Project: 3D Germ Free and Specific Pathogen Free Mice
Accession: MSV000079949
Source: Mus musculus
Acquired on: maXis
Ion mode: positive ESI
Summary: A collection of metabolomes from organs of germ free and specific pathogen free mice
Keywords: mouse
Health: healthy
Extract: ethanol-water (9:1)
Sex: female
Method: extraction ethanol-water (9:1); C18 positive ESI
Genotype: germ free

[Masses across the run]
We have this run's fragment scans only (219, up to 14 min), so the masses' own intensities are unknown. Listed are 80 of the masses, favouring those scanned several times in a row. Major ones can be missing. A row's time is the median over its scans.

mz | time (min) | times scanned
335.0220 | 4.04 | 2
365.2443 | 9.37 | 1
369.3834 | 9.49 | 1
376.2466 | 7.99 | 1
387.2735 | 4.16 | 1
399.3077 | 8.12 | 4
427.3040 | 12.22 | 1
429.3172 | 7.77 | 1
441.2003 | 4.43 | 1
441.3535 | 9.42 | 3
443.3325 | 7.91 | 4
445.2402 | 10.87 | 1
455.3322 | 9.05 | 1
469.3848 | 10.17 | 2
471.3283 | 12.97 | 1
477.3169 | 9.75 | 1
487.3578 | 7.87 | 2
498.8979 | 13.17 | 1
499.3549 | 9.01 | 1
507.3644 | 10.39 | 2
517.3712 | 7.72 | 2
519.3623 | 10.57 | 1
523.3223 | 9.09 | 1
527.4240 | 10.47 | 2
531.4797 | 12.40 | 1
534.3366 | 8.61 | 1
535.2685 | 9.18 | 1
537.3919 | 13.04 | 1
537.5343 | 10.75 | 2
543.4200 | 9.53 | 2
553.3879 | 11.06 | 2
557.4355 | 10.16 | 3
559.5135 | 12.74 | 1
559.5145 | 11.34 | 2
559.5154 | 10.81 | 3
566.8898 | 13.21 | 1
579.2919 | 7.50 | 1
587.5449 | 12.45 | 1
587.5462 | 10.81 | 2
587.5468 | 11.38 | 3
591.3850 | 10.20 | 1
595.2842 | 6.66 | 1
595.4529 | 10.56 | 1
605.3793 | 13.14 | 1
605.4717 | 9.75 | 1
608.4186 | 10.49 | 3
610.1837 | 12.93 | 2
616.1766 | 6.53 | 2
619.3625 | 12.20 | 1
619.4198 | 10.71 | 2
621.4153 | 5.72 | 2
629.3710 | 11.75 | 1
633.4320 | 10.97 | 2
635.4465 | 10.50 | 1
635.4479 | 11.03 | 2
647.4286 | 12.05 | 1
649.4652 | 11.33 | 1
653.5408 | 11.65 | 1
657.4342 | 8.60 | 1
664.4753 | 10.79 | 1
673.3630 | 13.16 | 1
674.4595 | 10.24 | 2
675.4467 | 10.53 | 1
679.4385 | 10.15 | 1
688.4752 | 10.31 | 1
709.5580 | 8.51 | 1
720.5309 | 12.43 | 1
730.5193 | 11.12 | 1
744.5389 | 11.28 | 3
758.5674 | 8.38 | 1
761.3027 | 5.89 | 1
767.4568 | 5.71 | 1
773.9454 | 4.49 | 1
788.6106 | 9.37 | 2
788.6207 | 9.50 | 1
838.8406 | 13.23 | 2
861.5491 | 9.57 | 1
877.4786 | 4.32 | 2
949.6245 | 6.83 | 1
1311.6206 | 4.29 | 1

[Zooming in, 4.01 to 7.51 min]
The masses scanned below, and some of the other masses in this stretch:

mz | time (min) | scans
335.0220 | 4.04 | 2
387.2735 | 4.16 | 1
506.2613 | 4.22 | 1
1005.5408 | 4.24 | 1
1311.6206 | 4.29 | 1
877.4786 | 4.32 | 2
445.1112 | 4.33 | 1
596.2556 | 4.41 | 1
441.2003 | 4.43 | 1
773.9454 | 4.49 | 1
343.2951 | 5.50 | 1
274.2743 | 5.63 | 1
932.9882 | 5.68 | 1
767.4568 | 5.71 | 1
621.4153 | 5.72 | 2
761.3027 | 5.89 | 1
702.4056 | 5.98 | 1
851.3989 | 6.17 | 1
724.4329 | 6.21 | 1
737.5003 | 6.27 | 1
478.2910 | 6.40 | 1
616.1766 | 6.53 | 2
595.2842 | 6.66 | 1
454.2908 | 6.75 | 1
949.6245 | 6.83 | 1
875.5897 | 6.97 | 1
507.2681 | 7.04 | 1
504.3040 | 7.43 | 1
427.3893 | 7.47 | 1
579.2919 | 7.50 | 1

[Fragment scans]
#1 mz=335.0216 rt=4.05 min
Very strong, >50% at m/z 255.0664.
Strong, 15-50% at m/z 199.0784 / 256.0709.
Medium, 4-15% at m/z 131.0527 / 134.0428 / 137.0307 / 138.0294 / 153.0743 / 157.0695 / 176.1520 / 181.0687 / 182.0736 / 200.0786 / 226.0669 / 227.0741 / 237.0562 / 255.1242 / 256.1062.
Tentative composition C15H11O7S+.
Peak assignments:
  255.0664 C15H11O4+

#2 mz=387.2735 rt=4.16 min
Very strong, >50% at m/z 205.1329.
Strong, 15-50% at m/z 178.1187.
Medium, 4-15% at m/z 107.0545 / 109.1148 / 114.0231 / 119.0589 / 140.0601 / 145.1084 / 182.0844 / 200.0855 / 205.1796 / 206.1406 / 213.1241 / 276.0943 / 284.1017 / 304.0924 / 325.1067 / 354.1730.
Ion formula C20H36N4NaO2+; adduct and structure open. A better scan would help confirm this.
Peak assignments:
  119.0589 C5H8N2Na+
  145.1084 C5H13N4O+
  182.0844 C12H10N2+•
  205.1329 C12H17N2O+
  206.1406 C12H18N2O+•
  213.1241 C13H18NaO+

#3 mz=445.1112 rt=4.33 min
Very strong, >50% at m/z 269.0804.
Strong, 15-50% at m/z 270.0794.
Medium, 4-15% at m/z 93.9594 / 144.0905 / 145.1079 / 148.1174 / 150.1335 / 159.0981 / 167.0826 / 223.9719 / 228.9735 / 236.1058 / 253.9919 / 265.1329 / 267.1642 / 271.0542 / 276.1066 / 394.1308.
Tentative composition C22H21O10+. A better scan would help confirm this.
Peak assignments:
  269.0804 C16H13O4+

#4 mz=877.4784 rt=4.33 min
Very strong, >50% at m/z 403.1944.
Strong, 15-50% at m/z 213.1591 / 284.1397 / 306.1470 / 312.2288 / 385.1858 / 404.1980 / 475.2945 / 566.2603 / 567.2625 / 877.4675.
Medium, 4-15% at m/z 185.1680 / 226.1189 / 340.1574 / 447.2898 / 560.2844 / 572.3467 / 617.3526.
Ion C45H65N8O10+, likely [M+H]+ of C45H64N8O10; structure open.
Ranked candidates for C45H64N8O10 [M+H]+:
  38% Spinorphin, CC(C)CC(N)C(=O)NC(C(=O)NC(C(=O)NC(Cc1ccc(O)cc1)C(=O)N1CCCC1C(=O)NC(Cc1c[nH]c2ccccc12)C(=O)NC(C(=O)O)C(C)O)C(C)C)C(C)C
  9% CC(C)CC(N)C(=O)NC(C(=O)NC(C(=O)NC(Cc1ccc(O)cc1)C(=O)N1CCCC1C(=O)NC(Cc1cc2ccccc2[nH]1)C(=O)NC(C(=O)O)C(C)O)C(C)C)C(C)C
  7% CC(C)CC(N)C(=O)NC(C(=O)NC(C(=O)NC(Cc1ccc(O)cc1)C(=O)N1CCCC1C(=O)NC(CC1=CN=C2C=CC=CC12)C(=O)NC(C(=O)O)C(C)O)C(C)C)C(C)C
  46% something else
Peak assignments:
  213.1591 C11H21N2O2+
  226.1189 C10H16N3O3+
  284.1397 C16H18N3O2+
  312.2288 C16H30N3O3+

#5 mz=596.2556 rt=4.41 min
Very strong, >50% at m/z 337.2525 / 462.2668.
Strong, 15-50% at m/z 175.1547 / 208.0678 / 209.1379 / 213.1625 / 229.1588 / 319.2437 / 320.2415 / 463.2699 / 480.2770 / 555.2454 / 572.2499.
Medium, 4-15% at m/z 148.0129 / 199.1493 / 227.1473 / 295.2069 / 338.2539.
Ion C26H46NO10S2+, likely [M+H]+ of C26H45NO10S2; structure open. Likely class: Steroids and steroid derivatives.
Ranked candidates for C26H45NO10S2 [M+H]+:
  33% 3-Sulfocholyltaurine, CC(CCC(=O)NCCS(=O)(=O)O)C1CCC2C3C(O)CC4CC(OS(=O)(=O)O)CCC4(C)C3CC(O)C12C
  7% CC(CCC(=O)NCCS(=O)(=O)O)C1CCC2C3C(OS(=O)(=O)O)CC4CC(O)CCC4(C)C3CC(O)C12C
  4% CC(CCC(=O)NCCS(=O)(=O)O)C1CCC2C3C(OS(=O)(=O)O)C(O)C4CC(O)CCC4(C)C3CCC12C
  56% something else
Peak assignments:
  199.1493 C15H19+
  209.1379 C9H21O5+
  213.1625 C16H21+
  227.1473 C13H23OS+
  229.1588 C16H21O+
  295.2069 C21H27O+
  337.2525 C24H33O+

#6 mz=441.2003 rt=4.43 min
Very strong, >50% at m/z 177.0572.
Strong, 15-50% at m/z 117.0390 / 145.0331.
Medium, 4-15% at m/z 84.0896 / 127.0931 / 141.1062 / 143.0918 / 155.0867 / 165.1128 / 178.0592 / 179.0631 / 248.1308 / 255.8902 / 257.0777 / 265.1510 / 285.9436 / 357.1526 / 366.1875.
Likely Diferuloyl putrescine, COc1cc(C=CC(=O)NCCCCNC(=O)C=Cc2ccc(O)c(OC)c2)ccc1O or a close isomer (C24H28N2O6, [M+H]+).

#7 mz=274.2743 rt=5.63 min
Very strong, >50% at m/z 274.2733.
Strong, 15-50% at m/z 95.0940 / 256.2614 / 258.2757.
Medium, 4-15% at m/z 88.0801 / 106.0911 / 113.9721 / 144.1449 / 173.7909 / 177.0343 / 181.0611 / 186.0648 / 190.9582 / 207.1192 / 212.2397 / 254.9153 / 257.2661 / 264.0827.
Tentative composition C16H36NO2+.

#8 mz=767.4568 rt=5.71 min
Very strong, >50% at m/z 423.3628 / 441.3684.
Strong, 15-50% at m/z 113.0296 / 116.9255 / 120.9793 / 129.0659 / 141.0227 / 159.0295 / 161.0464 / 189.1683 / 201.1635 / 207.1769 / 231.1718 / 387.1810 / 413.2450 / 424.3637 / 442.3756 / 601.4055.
Ion formula C41H67O13+; adduct and structure open. A better scan would help confirm this. Some main peaks are unassigned, so the spectrum may be mixed.

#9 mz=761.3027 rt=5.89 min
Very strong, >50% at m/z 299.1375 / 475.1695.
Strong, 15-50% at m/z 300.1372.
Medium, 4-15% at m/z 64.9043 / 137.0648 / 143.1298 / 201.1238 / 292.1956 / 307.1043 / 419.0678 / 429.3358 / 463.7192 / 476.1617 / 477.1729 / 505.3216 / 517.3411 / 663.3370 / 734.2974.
Tentative composition C39H45N4O12+. Likely class: Tetrapyrroles and derivatives.
Ranked candidates for C39H44N4O12 [M+H]+:
  29% Bilirubin glucuronide, C=CC1=C(C)C(=Cc2[nH]c(Cc3[nH]c(C=C4NC(=O)C(C)=C4C=C)c(C)c3CCC(=O)O)c(CCC(=O)OC3OC(C(=O)O)C(O)C(O)C3O)c2C)NC1=O
  7% mono(glucosyluronic acid)bilirubin, C=CC1=C(C)C(=Cc2[nH]c(Cc3[nH]c(C=C4NC(=O)C(C)=C4C=C)c(C)c3CCC(=O)OC3OC(C(=O)O)C(O)C(O)C3O)c(CCC(=O)O)c2C)NC1=O
  5% C=CC1=C(C)C(=Cc2[nH]c(Cc3[nH]c(C=C4NC(=O)C(C)=C4C=C)c(C)c3CCC(=O)O)c(CCC(=O)OC3C(O)OC(C(=O)O)C(O)C3O)c2C)NC1=O
  4% C=CC1=C(C)C(=Cc2[nH]c(Cc3[nH]c(C=C4NC(=O)C(C)=C4C=C)c(C)c3CCC(=O)OC3C(O)C(O)OC(C(=O)O)C3O)c(CCC(=O)O)c2C)NC1=O
  55% something else
Peak assignments:
  143.1298 C6H15N4+
  201.1238 C9H17N2O3+
  299.1375 C17H19N2O3+
  300.1372 C21H18NO+
  307.1043 C13H15N4O5+
  419.0678 C13H15N4O12+
  476.1617 C29H22N3O4+
  505.3216 C35H41N2O+

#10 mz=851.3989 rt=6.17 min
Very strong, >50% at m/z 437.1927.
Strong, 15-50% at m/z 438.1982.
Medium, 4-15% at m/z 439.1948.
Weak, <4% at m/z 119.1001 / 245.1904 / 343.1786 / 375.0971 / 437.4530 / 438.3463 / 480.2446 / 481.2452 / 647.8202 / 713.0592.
Tentative composition C48H60NaO12+. A better scan would help confirm this.

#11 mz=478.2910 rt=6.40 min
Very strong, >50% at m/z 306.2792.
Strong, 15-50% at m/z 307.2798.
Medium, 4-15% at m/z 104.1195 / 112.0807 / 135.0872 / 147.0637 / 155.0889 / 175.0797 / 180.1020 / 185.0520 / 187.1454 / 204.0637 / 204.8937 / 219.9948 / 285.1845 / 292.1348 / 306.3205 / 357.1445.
Ion C23H45NO7P+, likely [M+H]+ of C23H44NO7P; structure open. Likely class: Glycerophospholipids.
Ranked candidates for C23H44NO7P [M+H]+:
  41% GP-NAE 18:2, CCCCCC=CCC=CCCCCCCCC(=O)NCCOP(=O)(O)OCC(O)CO
  4% CCCCCC=CCC=CCCCCCCCC(=O)C(CN)OP(=O)(O)OCC(O)CO
  55% something else
Peak assignments:
  180.1020 C10H14NO2+
  204.0637 C4H15NO6P+
  306.2792 C20H36NO+

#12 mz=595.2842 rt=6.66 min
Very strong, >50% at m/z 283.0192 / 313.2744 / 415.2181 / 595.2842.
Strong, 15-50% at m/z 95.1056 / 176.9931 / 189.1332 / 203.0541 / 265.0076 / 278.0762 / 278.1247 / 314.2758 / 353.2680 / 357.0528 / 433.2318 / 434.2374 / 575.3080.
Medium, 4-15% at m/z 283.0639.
A weak lead: LPI 16:0, C25H49O12P, [M+Na]+.
Peak assignments:
  176.9931 C3H7NaO5P+
  203.0541 C8H11O6+
  265.0076 C6H11NaO8P+
  283.0192 C6H13NaO9P+
  313.2744 C19H37O3+
  433.2318 C19H39NaO7P+
  595.2842 precursor

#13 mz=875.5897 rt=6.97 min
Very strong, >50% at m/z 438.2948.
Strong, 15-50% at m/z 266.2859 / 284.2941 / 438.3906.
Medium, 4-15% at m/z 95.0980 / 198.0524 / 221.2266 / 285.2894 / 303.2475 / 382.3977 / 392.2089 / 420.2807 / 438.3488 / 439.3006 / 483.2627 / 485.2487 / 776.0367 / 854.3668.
A weak lead: LPE O-16:1, C21H44NO6P, [2M+H]+. Another ion of the same compound would help confirm this.
Peak assignments:
  198.0524 C5H13NO5P+
  221.2266 C16H29+
  266.2859 C18H36N+
  284.2941 C18H38NO+
  285.2894 C17H37N2O+
  483.2627 C22H45O7P2+

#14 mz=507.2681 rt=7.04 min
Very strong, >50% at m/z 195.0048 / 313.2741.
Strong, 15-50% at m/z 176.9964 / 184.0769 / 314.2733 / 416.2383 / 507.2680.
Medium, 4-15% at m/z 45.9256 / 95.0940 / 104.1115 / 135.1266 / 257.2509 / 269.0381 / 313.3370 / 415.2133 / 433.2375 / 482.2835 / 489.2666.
Likely the lipid LPG 16:0 (C22H45O9P, [M+Na]+).
Peak assignments:
  313.2741 C19H37O3+
  433.2375 C21H38O7P+
  507.2680 precursor

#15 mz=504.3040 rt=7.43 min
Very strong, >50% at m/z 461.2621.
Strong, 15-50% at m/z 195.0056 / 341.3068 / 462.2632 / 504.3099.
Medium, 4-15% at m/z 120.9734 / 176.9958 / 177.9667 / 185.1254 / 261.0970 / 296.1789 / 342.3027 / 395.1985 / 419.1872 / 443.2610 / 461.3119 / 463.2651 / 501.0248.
A weak lead: LPE 18:0, C23H48NO7P, [M+Na]+.
Peak assignments:
  341.3068 C21H41O3+
  461.2621 C21H43NaO7P+
  504.3099 precursor

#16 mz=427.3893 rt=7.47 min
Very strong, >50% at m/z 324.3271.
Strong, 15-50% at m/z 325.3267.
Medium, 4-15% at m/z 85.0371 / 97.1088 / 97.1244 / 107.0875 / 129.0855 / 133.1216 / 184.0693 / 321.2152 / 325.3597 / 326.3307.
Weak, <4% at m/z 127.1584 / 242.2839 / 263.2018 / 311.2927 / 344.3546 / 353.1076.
Ion C25H51N2O3+, likely [M+H]+ of C25H50N2O3; structure open.
Ranked candidates for C25H50N2O3 [M+H]+:
  20% carboxymethyl-dimethyl-[3-(octadecanoylamino)propyl]azanium, CCCCCCCCCCCCCCCCCC(=O)NCCC[N+](C)(C)CC(=O)[O-]
  3% CC(C)CCCCCCCCCCCCCCC(=O)NCCC[N+](C)(C)CC(=O)[O-]
  77% something else
Peak assignments:
  133.1216 C7H17O2+
  324.3271 C21H42NO+
  325.3597 C21H45N2+

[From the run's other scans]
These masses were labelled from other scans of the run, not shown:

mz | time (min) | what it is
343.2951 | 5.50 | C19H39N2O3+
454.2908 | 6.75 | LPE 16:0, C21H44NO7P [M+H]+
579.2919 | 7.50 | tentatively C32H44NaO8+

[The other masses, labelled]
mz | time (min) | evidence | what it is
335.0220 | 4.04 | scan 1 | tentatively C15H11O7S+
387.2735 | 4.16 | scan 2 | probably C20H36N4NaO2+
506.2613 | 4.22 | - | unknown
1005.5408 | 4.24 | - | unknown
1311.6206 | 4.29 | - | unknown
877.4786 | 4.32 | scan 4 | probably C45H64N8O10 [M+H]+
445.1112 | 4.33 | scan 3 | tentatively C22H21O10+
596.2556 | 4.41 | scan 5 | probably C26H45NO10S2 [M+H]+
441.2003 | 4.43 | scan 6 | likely Diferuloyl putrescine or an isomer, C24H28N2O6 [M+H]+
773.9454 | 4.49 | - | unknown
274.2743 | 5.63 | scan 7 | tentatively C16H36NO2+
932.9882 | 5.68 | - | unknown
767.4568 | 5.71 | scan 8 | probably C41H67O13+ (the spectrum may be mixed)
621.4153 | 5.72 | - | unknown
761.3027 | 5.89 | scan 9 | tentatively C39H45N4O12+
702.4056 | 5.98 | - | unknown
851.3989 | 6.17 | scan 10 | tentatively C48H60NaO12+
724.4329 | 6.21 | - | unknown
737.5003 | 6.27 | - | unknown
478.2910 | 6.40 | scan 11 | probably C23H44NO7P [M+H]+
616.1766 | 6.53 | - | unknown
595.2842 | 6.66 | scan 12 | tentatively LPI 16:0, C25H49O12P [M+Na]+
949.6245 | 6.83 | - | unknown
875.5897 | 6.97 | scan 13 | tentatively LPE O-16:1, C21H44NO6P [2M+H]+
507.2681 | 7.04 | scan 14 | likely LPG 16:0, C22H45O9P [M+Na]+
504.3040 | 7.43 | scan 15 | tentatively LPE 18:0, C23H48NO7P [M+Na]+
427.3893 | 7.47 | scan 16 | probably C25H50N2O3 [M+H]+